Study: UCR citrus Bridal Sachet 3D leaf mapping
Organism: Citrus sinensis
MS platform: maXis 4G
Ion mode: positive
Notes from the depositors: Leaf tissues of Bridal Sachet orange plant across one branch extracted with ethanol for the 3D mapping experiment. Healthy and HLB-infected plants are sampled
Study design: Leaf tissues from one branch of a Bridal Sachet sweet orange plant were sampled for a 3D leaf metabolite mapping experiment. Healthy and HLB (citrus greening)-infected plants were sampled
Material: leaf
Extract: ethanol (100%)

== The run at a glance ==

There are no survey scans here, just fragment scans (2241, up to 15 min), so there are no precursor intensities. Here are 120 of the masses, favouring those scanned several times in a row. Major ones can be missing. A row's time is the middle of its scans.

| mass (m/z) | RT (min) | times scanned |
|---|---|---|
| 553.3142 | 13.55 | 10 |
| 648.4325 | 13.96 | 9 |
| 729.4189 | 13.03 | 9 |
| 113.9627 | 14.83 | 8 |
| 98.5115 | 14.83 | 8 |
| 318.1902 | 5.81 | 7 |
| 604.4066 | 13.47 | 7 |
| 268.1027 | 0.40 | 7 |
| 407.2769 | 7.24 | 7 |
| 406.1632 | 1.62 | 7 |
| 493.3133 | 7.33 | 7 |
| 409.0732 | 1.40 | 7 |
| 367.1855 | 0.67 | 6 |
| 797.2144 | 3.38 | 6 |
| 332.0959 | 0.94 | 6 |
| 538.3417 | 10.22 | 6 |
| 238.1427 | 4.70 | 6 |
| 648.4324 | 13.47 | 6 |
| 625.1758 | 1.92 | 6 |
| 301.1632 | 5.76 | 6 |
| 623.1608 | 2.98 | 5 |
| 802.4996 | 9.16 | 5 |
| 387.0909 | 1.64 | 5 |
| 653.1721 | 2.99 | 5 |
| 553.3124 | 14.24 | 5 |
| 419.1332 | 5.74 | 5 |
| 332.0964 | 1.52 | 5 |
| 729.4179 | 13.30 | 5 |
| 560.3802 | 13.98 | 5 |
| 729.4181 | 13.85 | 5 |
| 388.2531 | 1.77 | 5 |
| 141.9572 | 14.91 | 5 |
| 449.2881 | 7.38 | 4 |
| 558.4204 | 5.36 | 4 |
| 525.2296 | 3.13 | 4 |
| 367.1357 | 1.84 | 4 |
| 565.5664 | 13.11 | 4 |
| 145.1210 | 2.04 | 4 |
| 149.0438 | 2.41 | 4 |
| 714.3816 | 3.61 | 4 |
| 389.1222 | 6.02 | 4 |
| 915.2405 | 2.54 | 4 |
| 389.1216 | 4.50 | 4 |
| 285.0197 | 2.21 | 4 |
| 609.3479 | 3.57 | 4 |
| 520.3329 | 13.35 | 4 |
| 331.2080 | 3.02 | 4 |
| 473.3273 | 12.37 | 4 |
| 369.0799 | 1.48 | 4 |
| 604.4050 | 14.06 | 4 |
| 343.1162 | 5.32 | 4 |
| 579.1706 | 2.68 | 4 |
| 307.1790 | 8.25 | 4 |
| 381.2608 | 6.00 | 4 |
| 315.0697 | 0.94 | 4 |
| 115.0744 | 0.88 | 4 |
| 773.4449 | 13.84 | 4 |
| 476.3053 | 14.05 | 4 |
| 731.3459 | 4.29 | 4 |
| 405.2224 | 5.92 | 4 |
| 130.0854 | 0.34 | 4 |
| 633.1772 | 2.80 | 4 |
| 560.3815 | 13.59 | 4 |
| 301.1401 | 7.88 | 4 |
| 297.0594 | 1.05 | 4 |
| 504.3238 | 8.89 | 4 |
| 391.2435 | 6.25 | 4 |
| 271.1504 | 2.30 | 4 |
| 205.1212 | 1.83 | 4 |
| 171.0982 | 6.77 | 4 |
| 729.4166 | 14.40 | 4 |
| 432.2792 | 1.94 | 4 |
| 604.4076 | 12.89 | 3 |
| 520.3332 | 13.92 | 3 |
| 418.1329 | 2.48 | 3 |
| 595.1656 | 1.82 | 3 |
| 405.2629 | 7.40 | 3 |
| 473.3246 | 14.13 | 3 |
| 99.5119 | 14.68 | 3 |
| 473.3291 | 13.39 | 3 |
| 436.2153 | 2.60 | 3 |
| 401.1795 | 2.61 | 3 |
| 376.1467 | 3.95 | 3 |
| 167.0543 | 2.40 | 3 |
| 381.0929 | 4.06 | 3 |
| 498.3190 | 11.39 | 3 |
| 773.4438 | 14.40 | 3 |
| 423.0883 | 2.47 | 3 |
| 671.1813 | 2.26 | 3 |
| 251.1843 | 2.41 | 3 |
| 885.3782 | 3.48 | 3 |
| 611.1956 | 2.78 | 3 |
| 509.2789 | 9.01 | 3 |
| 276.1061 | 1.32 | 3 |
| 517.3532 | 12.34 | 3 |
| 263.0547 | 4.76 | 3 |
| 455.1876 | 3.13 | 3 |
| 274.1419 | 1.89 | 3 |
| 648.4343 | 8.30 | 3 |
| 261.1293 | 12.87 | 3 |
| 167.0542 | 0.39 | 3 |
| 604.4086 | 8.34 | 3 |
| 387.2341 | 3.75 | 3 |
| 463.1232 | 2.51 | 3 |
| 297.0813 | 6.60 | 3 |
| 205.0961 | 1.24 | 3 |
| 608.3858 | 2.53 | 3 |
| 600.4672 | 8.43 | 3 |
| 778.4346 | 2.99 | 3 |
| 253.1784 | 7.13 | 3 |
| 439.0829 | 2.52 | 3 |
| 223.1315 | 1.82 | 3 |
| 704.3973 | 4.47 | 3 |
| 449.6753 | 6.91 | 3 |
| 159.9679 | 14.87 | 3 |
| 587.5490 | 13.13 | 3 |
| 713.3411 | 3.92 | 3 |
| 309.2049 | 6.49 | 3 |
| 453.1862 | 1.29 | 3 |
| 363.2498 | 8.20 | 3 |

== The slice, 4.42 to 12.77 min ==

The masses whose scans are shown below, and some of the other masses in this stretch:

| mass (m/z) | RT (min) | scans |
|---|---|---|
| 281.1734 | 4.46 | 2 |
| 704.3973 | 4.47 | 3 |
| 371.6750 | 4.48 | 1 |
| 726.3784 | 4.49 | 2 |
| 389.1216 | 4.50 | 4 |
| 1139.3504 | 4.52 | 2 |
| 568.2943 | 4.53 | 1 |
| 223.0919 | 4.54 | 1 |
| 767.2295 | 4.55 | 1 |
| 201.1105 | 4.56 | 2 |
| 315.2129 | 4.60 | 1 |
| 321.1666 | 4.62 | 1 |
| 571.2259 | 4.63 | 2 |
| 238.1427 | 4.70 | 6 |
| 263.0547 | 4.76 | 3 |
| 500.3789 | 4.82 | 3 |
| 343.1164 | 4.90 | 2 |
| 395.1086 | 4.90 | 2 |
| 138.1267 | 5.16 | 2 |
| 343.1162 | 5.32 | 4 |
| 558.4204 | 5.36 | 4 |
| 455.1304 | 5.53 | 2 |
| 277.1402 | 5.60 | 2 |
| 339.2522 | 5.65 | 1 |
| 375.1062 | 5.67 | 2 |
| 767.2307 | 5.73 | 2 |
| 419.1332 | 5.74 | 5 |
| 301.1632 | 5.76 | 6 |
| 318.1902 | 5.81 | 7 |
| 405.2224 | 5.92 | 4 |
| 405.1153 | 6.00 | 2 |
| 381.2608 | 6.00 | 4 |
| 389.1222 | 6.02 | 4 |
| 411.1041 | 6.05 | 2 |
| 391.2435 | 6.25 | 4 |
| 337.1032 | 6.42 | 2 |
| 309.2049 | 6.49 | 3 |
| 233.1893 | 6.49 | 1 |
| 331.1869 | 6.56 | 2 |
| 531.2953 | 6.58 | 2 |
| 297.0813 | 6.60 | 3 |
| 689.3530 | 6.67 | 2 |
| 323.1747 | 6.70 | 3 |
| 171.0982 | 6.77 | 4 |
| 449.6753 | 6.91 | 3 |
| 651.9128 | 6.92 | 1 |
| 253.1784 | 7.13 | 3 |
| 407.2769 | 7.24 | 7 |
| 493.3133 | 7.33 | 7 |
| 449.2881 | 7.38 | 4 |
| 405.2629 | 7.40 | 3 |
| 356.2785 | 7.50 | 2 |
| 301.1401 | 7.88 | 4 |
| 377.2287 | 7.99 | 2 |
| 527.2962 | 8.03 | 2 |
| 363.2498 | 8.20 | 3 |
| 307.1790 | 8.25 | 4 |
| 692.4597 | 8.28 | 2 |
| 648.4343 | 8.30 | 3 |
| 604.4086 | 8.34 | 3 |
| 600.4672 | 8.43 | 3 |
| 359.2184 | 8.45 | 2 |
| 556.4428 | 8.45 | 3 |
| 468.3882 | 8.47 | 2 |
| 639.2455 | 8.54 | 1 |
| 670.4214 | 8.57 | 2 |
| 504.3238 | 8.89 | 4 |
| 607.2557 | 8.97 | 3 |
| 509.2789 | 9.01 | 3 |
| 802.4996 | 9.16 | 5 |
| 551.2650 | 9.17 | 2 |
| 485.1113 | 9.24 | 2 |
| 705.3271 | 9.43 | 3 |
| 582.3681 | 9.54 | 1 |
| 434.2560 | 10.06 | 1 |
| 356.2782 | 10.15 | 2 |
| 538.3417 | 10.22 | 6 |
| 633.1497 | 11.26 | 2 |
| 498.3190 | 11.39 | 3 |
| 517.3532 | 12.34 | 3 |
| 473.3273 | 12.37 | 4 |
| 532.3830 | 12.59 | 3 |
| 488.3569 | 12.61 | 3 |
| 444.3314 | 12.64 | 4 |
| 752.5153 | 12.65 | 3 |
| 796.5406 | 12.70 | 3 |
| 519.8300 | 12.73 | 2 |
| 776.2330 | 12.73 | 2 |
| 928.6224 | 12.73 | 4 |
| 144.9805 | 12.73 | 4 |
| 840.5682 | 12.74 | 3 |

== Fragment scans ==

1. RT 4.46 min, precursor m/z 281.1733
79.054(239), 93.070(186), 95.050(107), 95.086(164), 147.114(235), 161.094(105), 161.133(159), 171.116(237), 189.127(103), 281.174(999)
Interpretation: Best ion formula, uncertain: C16H25O4+.
Structure candidates for C16H24O4 [M+H]+, most likely first:
  dimethyl 3-but-2-enyl-2-penta-1,3-dienylpentanedioate, CC=CC=CC(C(=O)OC)C(CC=CC)CC(=O)OC (5%)
  COC(=O)C1CC=C(CCC=C(C)C)CC1C(=O)OC (5%)
  C=C(CCCC(=O)OC)CC1=CCCC(C(=O)OC)C1 (4%)
  none of these (86%)
Peak formulas, by exact mass:
  281.174 = C16H25O4+ (precursor)
  189.127 = C13H17O+ loss of C3H8O3
  171.116 = C13H15+
  161.133 = C12H17+
  161.094 = C11H13O+
  95.086 = C7H11+
  95.050 = C6H7O+
  93.070 = C7H9+
  79.054 = C6H7+

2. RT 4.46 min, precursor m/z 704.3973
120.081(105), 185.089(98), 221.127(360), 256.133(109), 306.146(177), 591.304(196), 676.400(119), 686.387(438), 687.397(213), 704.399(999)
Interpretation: Likely formula C34H53N7O9 ([M+H]+, ion C34H54N7O9+). Class: Carboxylic acids and derivatives.
Peak formulas, by exact mass:
  704.399 = C34H54N7O9+ (precursor)
  686.387 = C34H52N7O8+ loss of H2O
  676.400 = C33H54N7O8+ loss of CO
  591.304 = C29H43N4O9+
  256.133 = C16H18NO2+
  221.127 = C12H17N2O2+
  120.081 = C8H10N+

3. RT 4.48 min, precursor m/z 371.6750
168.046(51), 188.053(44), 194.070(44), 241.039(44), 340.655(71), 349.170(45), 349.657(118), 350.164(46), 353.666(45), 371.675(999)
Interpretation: Mass differences fit H2O to 353.666.

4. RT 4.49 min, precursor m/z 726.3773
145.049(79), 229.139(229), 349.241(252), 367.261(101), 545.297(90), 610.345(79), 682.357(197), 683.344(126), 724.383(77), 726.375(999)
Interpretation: Comes out with scan 2, and together they fit one molecule, C34H53N7O9, as [M+H]+ there and [M+Na]+ here. The ion is then C34H53N7NaO9+.
Peak formulas, by exact mass:
  726.375 = C34H53N7NaO9+ (precursor)
  349.241 = C15H33N4O5+

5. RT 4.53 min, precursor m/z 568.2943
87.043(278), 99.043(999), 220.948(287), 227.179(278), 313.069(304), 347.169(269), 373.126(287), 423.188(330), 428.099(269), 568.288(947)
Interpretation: Fragments with one fitting formula: 87.043 C4H7O2+.

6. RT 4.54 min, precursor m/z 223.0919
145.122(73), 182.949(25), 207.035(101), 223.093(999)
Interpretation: Composition C10H16NaO4+; not identified further. Another ion of the same compound would help confirm this.

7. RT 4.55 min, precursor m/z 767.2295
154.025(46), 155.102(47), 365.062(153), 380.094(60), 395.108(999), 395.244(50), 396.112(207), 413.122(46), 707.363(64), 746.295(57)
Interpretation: Best ion formula, uncertain: C40H40NaO14+. This scan alone may not settle the call.
Peak formulas, by exact mass:
  155.102 = C7H16NaO2+

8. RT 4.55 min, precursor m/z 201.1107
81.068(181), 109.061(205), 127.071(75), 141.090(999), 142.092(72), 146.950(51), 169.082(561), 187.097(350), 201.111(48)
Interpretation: Likely formula C10H16O4 ([M+H]+, ion C10H17O4+).
Structure candidates for C10H16O4 [M+H]+, most likely first:
  dimethyl cyclohexanedicarboxylate, COC(=O)C1CCC(C(=O)OC)CC1 (21%)
  dimethyl cyclohexane-1,1-dicarboxylate, COC(=O)C1(C(=O)OC)CCCCC1 (8%)
  dimethyl (1R,2R)-cyclohexane-1,2-dicarboxylate, COC(=O)C1CCCCC1C(=O)OC (4%)
  dimethyl 3-methylcyclopentane-1,1-dicarboxylate, COC(=O)C1(C(=O)OC)CCC(C)C1 (4%)
  none of these (63%)
Peak formulas, by exact mass:
  201.111 = C10H17O4+ (precursor)
  187.097 = C9H15O4+ loss of CH2
  141.090 = C8H13O2+ loss of C2H4O2
  81.068 = C6H9+

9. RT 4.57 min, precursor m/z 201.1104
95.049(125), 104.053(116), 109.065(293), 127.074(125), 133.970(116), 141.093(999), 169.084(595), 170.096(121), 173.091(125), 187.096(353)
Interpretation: Composition C10H17O4+; not identified further. This scan alone may not settle the call.

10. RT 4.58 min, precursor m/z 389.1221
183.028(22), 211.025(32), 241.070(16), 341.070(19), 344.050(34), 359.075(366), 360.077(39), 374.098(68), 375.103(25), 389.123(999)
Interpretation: Likely formula C20H20O8 ([M+H]+, ion C20H21O8+). Class: Flavonoids.
Peak formulas, by exact mass:
  389.123 = C20H21O8+ (precursor)
  359.075 = C18H15O8+ loss of C2H6
  241.070 = C11H13O6+
  183.028 = C8H7O5+

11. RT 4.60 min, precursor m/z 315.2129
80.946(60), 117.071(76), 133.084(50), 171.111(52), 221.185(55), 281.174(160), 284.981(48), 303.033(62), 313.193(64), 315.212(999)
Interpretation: Composition C15H32NaO5+; not identified further. Another ion of the same compound would help confirm this.

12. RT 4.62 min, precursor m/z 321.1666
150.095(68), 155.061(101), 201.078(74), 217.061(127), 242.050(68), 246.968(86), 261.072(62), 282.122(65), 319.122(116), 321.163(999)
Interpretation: Best ion formula, uncertain: C16H26NaO5+. Another ion of the same compound would help confirm this.

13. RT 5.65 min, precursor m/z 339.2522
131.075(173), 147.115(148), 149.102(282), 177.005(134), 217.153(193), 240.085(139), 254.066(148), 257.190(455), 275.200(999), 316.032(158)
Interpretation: Composition C20H35O4+; not identified further.

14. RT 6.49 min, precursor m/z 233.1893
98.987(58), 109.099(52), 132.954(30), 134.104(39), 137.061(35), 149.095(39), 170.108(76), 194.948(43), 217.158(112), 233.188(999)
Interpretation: Best ion formula, uncertain: C16H25O+.

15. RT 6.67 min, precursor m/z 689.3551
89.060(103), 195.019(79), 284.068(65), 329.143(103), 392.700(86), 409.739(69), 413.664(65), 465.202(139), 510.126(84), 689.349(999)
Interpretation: Fragments with one fitting formula: 89.060 C4H9O2+.

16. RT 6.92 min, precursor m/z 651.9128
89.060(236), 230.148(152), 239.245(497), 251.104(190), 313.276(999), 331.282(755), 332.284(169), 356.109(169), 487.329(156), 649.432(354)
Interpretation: Fragments with one fitting formula: 89.060 C4H9O2+.

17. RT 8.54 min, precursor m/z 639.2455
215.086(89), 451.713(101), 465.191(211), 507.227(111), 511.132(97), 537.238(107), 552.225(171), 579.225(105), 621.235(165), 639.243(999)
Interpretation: Best ion formula, uncertain: C35H35N4O8+. This spectrum alone may not be enough to confirm it.
Peak formulas, by exact mass:
  639.243 = C35H35N4O8+ (precursor)
  621.235 = C35H33N4O7+ loss of H2O
  579.225 = C33H31N4O6+ loss of C2H4O2
  537.238 = C33H33N2O5+
  511.132 = C30H23O8+
  507.227 = C32H31N2O4+

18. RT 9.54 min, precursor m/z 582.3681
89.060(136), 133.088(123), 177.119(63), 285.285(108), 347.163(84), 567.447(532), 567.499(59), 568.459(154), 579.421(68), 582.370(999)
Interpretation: Fragments with one fitting formula: 89.060 C4H9O2+.

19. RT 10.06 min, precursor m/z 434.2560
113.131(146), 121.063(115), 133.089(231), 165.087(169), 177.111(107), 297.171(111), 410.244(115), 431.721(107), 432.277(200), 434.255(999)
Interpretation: Fragments with one fitting formula: 113.131 C8H17+.

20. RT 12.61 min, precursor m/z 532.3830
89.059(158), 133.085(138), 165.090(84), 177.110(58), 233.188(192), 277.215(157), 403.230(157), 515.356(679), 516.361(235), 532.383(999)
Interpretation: [M+NH4]+ of C28H50O8, probably CC(C)(C)CC(C)(C)c1ccc(OCCOCCOCCOCCOCCOCCOCCO)cc1. Class: Benzene and substituted derivatives.
Structure candidates for C28H50O8 [M+NH4]+, most likely first:
  CC(C)(C)CC(C)(C)c1ccc(OCCOCCOCCOCCOCCOCCOCCO)cc1 (76%)
  CCCCCC(C)(C)c1ccc(OCCOCCOCCOCCOCCOCCOCCO)cc1 (4%)
  none of these (20%)
Peak formulas, by exact mass:
  532.383 = C28H54NO8+ (precursor)
  515.356 = C28H51O8+ loss of NH3
  403.230 = C20H35O8+
  277.215 = C18H29O2+
  233.188 = C16H25O+
  165.090 = C10H13O2+

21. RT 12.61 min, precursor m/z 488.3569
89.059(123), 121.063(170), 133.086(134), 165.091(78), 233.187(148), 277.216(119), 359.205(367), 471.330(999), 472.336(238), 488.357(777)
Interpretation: [M+NH4]+ of C26H46O7, probably CC(C)(C)CC(C)(C)c1ccc(OCCOCCOCCOCCOCCOCCO)cc1. Class: Benzene and substituted derivatives.
Structure candidates for C26H46O7 [M+NH4]+, most likely first:
  CC(C)(C)CC(C)(C)c1ccc(OCCOCCOCCOCCOCCOCCO)cc1 (76%)
  none of these (24%)
Peak formulas, by exact mass:
  488.357 = C26H50NO7+ (precursor)
  471.330 = C26H47O7+ loss of NH3
  359.205 = C18H31O7+
  233.187 = C16H25O+
  165.091 = C10H13O2+
  121.063 = C8H9O+

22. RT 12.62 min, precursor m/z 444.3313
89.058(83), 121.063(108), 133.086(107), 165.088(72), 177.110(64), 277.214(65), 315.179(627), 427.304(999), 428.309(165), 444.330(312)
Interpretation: [M+NH4]+ of C24H42O6, probably CC(C)(C)CC(C)(C)c1ccc(OCCOCCOCCOCCOCCO)cc1. Class: Benzene and substituted derivatives.
Structure candidates for C24H42O6 [M+NH4]+, most likely first:
  CC(C)(C)CC(C)(C)c1ccc(OCCOCCOCCOCCOCCO)cc1 (75%)
  CCCCCC(C)(C)c1ccc(OCCOCCOCCOCCOCCO)cc1 (5%)
  none of these (20%)
Peak formulas, by exact mass:
  444.330 = C24H46NO6+ (precursor)
  427.304 = C24H43O6+ loss of NH3
  315.179 = C16H27O6+
  121.063 = C8H9O+

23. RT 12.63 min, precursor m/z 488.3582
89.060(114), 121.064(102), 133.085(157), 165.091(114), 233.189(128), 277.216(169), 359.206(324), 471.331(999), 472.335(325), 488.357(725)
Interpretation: [M+NH4]+ of C26H46O7, probably CC(C)(C)CC(C)(C)c1ccc(OCCOCCOCCOCCOCCOCCO)cc1. Class: Benzene and substituted derivatives.
Structure candidates for C26H46O7 [M+NH4]+, most likely first:
  CC(C)(C)CC(C)(C)c1ccc(OCCOCCOCCOCCOCCOCCO)cc1 (76%)
  none of these (24%)
Peak formulas, by exact mass:
  488.357 = C26H50NO7+ (precursor)
  471.331 = C26H47O7+ loss of NH3
  359.206 = C18H31O7+
  233.189 = C16H25O+
  165.091 = C10H13O2+
  121.064 = C8H9O+

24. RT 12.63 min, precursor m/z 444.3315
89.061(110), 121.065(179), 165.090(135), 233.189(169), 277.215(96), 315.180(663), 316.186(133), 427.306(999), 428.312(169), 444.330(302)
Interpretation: [M+NH4]+ of C24H42O6, probably CC(C)(C)CC(C)(C)c1ccc(OCCOCCOCCOCCOCCO)cc1. Class: Benzene and substituted derivatives.
Structure candidates for C24H42O6 [M+NH4]+, most likely first:
  CC(C)(C)CC(C)(C)c1ccc(OCCOCCOCCOCCOCCO)cc1 (75%)
  CCCCCC(C)(C)c1ccc(OCCOCCOCCOCCOCCO)cc1 (5%)
  none of these (20%)
Peak formulas, by exact mass:
  427.306 = C24H43O6+ loss of NH3
  315.180 = C16H27O6+
  233.189 = C16H25O+
  165.090 = C10H13O2+
  121.065 = C8H9O+

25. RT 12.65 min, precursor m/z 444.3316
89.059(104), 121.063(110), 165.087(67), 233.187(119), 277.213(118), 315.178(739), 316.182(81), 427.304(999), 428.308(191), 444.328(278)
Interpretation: [M+NH4]+ of C24H42O6, probably CC(C)(C)CC(C)(C)c1ccc(OCCOCCOCCOCCOCCO)cc1. Class: Benzene and substituted derivatives.
Structure candidates for C24H42O6 [M+NH4]+, most likely first:
  CC(C)(C)CC(C)(C)c1ccc(OCCOCCOCCOCCOCCO)cc1 (75%)
  CCCCCC(C)(C)c1ccc(OCCOCCOCCOCCOCCO)cc1 (5%)
  none of these (20%)
Peak formulas, by exact mass:
  444.328 = C24H46NO6+ (precursor)
  427.304 = C24H43O6+ loss of NH3
  315.178 = C16H27O6+
  233.187 = C16H25O+

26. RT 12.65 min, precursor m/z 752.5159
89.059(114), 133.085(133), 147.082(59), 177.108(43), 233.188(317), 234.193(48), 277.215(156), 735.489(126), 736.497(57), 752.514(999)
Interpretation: [M+NH4]+ of C38H70O13; a weak lead is CC(C)(C)CC(C)(C)c1ccc(OCCOCCOCCOCCOCCOCCOCCOCCOCCOCCOCCOCCO)cc1 or something close to it.
Structure candidates for C38H70O13 [M+NH4]+, most likely first:
  CC(C)(C)CC(C)(C)c1ccc(OCCOCCOCCOCCOCCOCCOCCOCCOCCOCCOCCOCCO)cc1 (47%)
  CCCCCCCCc1ccc(OCCOCCOCCOCCOCCOCCOCCOCCOCCOCCOCCOCCO)cc1 (12%)
  none of these (41%)
Peak formulas, by exact mass:
  752.514 = C38H74NO13+ (precursor)
  735.489 = C38H71O13+ loss of NH3
  277.215 = C18H29O2+
  233.188 = C16H25O+
  133.085 = C6H13O3+
  89.059 = C4H9O2+

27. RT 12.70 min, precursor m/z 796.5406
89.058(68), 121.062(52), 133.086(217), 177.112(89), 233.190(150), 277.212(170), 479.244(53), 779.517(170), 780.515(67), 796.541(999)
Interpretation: [M+NH4]+ of C40H74O14; a weak lead is Triton X-100.13, CC(C)(C)CC(C)(C)c1ccc(OCCOCCOCCOCCOCCOCCOCCOCCOCCOCCOCCOCCOCCO)cc1 or something close to it.
Structure candidates for C40H74O14 [M+NH4]+, most likely first:
  Triton X-100.13, CC(C)(C)CC(C)(C)c1ccc(OCCOCCOCCOCCOCCOCCOCCOCCOCCOCCOCCOCCOCCO)cc1 (50%)
  CCCCCCCCc1ccc(OCCOCCOCCOCCOCCOCCOCCOCCOCCOCCOCCOCCOCCO)cc1 (11%)
  none of these (39%)
Peak formulas, by exact mass:
  796.541 = C40H78NO14+ (precursor)
  779.517 = C40H75O14+ loss of NH3
  479.244 = C22H39O11+
  233.190 = C16H25O+
  177.112 = C8H17O4+
  133.086 = C6H13O3+

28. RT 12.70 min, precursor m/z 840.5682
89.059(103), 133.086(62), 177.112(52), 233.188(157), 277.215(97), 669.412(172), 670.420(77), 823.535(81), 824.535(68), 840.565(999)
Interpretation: Composition C42H82NO15+; not identified further. This scan alone may not settle the call.
Peak formulas, by exact mass:
  840.565 = C42H82NO15+ (precursor)
  824.535 = C41H78NO15+ loss of CH4
  823.535 = C42H79O15+ loss of NH3
  277.215 = C18H29O2+
  233.188 = C16H25O+
  177.112 = C8H17O4+
  133.086 = C6H13O3+
  89.059 = C4H9O2+

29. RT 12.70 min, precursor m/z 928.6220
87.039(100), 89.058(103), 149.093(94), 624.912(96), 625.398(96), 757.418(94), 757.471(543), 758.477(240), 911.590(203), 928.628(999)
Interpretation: Mass differences fit NH3 to 911.590. Fragments with one fitting formula: 89.058 C4H9O2+.

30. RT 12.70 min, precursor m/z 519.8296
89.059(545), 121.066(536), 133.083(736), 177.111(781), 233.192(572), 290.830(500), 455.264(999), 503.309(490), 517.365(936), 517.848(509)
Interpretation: Fragments with one fitting formula: 89.059 C4H9O2+.

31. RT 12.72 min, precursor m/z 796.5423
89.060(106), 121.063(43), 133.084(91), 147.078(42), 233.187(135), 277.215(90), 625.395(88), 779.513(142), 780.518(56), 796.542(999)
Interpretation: [M+NH4]+ of C40H74O14; a weak lead is Triton X-100.13, CC(C)(C)CC(C)(C)c1ccc(OCCOCCOCCOCCOCCOCCOCCOCCOCCOCCOCCOCCOCCO)cc1 or something close to it.
Structure candidates for C40H74O14 [M+NH4]+, most likely first:
  Triton X-100.13, CC(C)(C)CC(C)(C)c1ccc(OCCOCCOCCOCCOCCOCCOCCOCCOCCOCCOCCOCCOCCO)cc1 (49%)
  CCCCCCCCc1ccc(OCCOCCOCCOCCOCCOCCOCCOCCOCCOCCOCCOCCOCCO)cc1 (11%)
  none of these (40%)
Peak formulas, by exact mass:
  796.542 = C40H78NO14+ (precursor)
  779.513 = C40H75O14+ loss of NH3
  277.215 = C18H29O2+
  133.084 = C6H13O3+
  121.063 = C8H9O+
  89.060 = C4H9O2+

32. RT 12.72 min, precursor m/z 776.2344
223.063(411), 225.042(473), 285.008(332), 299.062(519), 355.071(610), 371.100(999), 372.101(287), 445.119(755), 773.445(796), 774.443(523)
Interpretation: Reads as siloxane background ion. This scan alone may not settle the call.

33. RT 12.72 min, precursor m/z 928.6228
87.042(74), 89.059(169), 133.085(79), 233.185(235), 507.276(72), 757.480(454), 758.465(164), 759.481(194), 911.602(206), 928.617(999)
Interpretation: Fragments with one fitting formula: 89.059 C4H9O2+.

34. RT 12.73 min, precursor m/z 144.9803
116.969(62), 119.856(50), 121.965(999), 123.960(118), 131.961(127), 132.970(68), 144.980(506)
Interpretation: Reads as inorganic or metal-containing ion. This scan alone may not settle the call.

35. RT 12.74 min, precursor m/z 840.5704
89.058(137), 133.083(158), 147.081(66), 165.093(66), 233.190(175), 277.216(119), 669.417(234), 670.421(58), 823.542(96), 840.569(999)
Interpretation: Composition C42H82NO15+; not identified further. This scan alone may not settle the call.

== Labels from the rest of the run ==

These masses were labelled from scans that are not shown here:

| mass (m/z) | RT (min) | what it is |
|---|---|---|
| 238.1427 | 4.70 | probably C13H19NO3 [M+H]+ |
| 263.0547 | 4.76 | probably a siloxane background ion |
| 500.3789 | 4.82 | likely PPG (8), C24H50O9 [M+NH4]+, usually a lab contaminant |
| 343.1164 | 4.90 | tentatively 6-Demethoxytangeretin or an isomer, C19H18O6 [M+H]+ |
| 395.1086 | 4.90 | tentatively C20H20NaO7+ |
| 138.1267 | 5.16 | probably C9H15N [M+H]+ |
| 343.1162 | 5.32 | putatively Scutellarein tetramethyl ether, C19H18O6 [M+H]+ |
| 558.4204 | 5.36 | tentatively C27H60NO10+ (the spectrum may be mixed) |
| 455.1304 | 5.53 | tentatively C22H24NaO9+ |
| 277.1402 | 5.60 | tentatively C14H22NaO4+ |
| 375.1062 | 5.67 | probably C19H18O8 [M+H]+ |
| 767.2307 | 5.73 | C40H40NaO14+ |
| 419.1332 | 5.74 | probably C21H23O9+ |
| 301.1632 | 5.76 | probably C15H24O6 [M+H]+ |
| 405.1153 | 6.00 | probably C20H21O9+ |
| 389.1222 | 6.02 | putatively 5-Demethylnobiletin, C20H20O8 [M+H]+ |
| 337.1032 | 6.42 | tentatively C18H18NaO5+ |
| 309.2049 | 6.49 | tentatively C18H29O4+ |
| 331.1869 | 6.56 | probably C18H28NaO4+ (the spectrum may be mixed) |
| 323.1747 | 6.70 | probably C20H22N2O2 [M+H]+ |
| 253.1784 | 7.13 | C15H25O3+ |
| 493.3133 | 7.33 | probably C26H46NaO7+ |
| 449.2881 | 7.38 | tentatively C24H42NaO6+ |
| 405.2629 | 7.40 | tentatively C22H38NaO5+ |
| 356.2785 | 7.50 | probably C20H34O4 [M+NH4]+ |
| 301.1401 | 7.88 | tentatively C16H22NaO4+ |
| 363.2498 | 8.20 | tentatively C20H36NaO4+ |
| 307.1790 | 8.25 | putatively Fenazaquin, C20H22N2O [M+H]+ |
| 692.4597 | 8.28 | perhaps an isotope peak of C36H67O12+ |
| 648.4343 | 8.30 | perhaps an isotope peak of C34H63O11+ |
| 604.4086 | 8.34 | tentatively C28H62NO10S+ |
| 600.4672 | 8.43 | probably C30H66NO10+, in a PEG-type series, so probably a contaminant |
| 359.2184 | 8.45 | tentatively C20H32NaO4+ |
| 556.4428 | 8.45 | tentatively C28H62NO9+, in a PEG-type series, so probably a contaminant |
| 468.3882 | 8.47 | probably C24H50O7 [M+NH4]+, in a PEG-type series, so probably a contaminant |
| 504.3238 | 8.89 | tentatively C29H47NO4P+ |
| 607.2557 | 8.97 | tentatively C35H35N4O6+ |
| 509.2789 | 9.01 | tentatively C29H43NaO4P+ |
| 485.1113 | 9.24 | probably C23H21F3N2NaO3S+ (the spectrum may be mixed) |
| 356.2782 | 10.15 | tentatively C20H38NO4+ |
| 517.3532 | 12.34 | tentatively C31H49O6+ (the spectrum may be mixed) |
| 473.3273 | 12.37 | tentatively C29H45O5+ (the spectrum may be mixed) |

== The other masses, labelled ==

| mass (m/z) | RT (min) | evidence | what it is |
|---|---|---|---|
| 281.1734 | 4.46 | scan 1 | tentatively C16H25O4+ |
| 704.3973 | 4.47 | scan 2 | probably C34H53N7O9 [M+H]+ |
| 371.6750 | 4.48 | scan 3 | unknown |
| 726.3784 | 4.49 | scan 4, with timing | probably [M+Na]+ of the molecule that gives 704.3973 (C34H53N7O9) |
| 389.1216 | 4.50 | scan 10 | probably C20H20O8 [M+H]+ |
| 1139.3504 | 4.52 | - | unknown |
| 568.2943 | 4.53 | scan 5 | unknown |
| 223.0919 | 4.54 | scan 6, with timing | probably [M+Na]+ of the molecule that gives 201.1105 (C10H16O4) |
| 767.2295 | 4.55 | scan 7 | tentatively C40H40NaO14+ |
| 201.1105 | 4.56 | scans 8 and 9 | probably C10H16O4 [M+H]+ |
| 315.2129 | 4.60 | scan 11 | probably C15H32NaO5+ |
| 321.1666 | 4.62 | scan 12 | tentatively C16H26NaO5+ |
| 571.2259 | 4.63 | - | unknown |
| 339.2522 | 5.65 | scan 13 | probably C20H35O4+ |
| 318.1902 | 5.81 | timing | probably [M+NH4]+ of the molecule that gives 301.1632 (C15H24O6) |
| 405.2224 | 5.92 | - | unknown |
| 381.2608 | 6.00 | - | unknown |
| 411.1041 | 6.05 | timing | probably [M+Na]+ of the molecule that gives 389.1222 (putatively 5-Demethylnobiletin) |
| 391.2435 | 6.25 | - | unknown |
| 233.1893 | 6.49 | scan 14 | tentatively C16H25O+ |
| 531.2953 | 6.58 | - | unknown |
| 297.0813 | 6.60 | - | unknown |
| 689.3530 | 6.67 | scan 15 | unknown |
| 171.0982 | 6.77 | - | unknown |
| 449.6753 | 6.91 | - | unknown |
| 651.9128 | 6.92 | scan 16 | unknown |
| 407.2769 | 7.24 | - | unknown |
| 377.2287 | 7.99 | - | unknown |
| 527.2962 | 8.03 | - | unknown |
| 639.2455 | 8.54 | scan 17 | tentatively C35H35N4O8+ |
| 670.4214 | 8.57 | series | likely a PEG-type polymer or detergent, in a series with steps of C2H4O |
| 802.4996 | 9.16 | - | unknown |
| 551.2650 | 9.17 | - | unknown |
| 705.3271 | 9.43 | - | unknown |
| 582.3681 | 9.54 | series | likely a PEG-type polymer or detergent, in a series with steps of C2H4O |
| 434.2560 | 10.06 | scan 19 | unknown |
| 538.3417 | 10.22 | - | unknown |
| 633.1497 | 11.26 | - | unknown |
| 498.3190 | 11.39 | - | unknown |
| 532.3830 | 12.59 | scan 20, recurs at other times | likely CC(C)(C)CC(C)(C)c1ccc(OCCOCCOCCOCCOCCOCCOCCO)cc1, C28H50O8 [M+NH4]+, usually a lab contaminant (perhaps background, or a peak's tail) |
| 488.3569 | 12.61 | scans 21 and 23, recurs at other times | likely CC(C)(C)CC(C)(C)c1ccc(OCCOCCOCCOCCOCCOCCO)cc1, C26H46O7 [M+NH4]+, usually a lab contaminant (perhaps background, or a peak's tail) |
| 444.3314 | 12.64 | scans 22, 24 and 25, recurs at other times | likely CC(C)(C)CC(C)(C)c1ccc(OCCOCCOCCOCCOCCO)cc1, C24H42O6 [M+NH4]+, usually a lab contaminant (perhaps background, or a peak's tail) |
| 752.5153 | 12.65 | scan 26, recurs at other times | tentatively CC(C)(C)CC(C)(C)c1ccc(OCCOCCOCCOCCOCCOCCOCCOCCOCCOCCOCCOCCO)cc1 or an isomer, C38H70O13 [M+NH4]+, usually a lab contaminant (perhaps background, or a peak's tail) |
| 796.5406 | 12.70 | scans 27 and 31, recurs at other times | tentatively Triton X-100.13 or an isomer, C40H74O14 [M+NH4]+, usually a lab contaminant (perhaps background, or a peak's tail) |
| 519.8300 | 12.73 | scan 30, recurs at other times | unknown (perhaps background, or a peak's tail) |
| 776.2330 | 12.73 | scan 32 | probably a siloxane background ion |
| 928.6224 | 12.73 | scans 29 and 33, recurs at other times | unknown (perhaps background, or a peak's tail) |
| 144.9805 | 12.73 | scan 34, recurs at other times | probably an inorganic or metal-containing ion (perhaps background, or a peak's tail) |
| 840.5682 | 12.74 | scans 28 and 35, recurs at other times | probably C42H82NO15+ (perhaps background, or a peak's tail) |

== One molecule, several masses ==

- At 4.47 min, 2 masses probably come from one molecule, C34H53N7O9: 704.3973 [M+H]+ and 726.3784 [M+Na]+.
- At 4.56 min, 2 masses probably come from one molecule, C10H16O4: 201.1105 [M+H]+ and 223.0919 [M+Na]+.
- At 5.76 min, 2 masses probably come from one molecule, C15H24O6: 301.1632 [M+H]+ and 318.1902 [M+NH4]+.
- At 6.02 min, 2 masses probably come from one molecule, putatively 5-Demethylnobiletin (C20H20O8): 389.1222 [M+H]+ and 411.1041 [M+Na]+.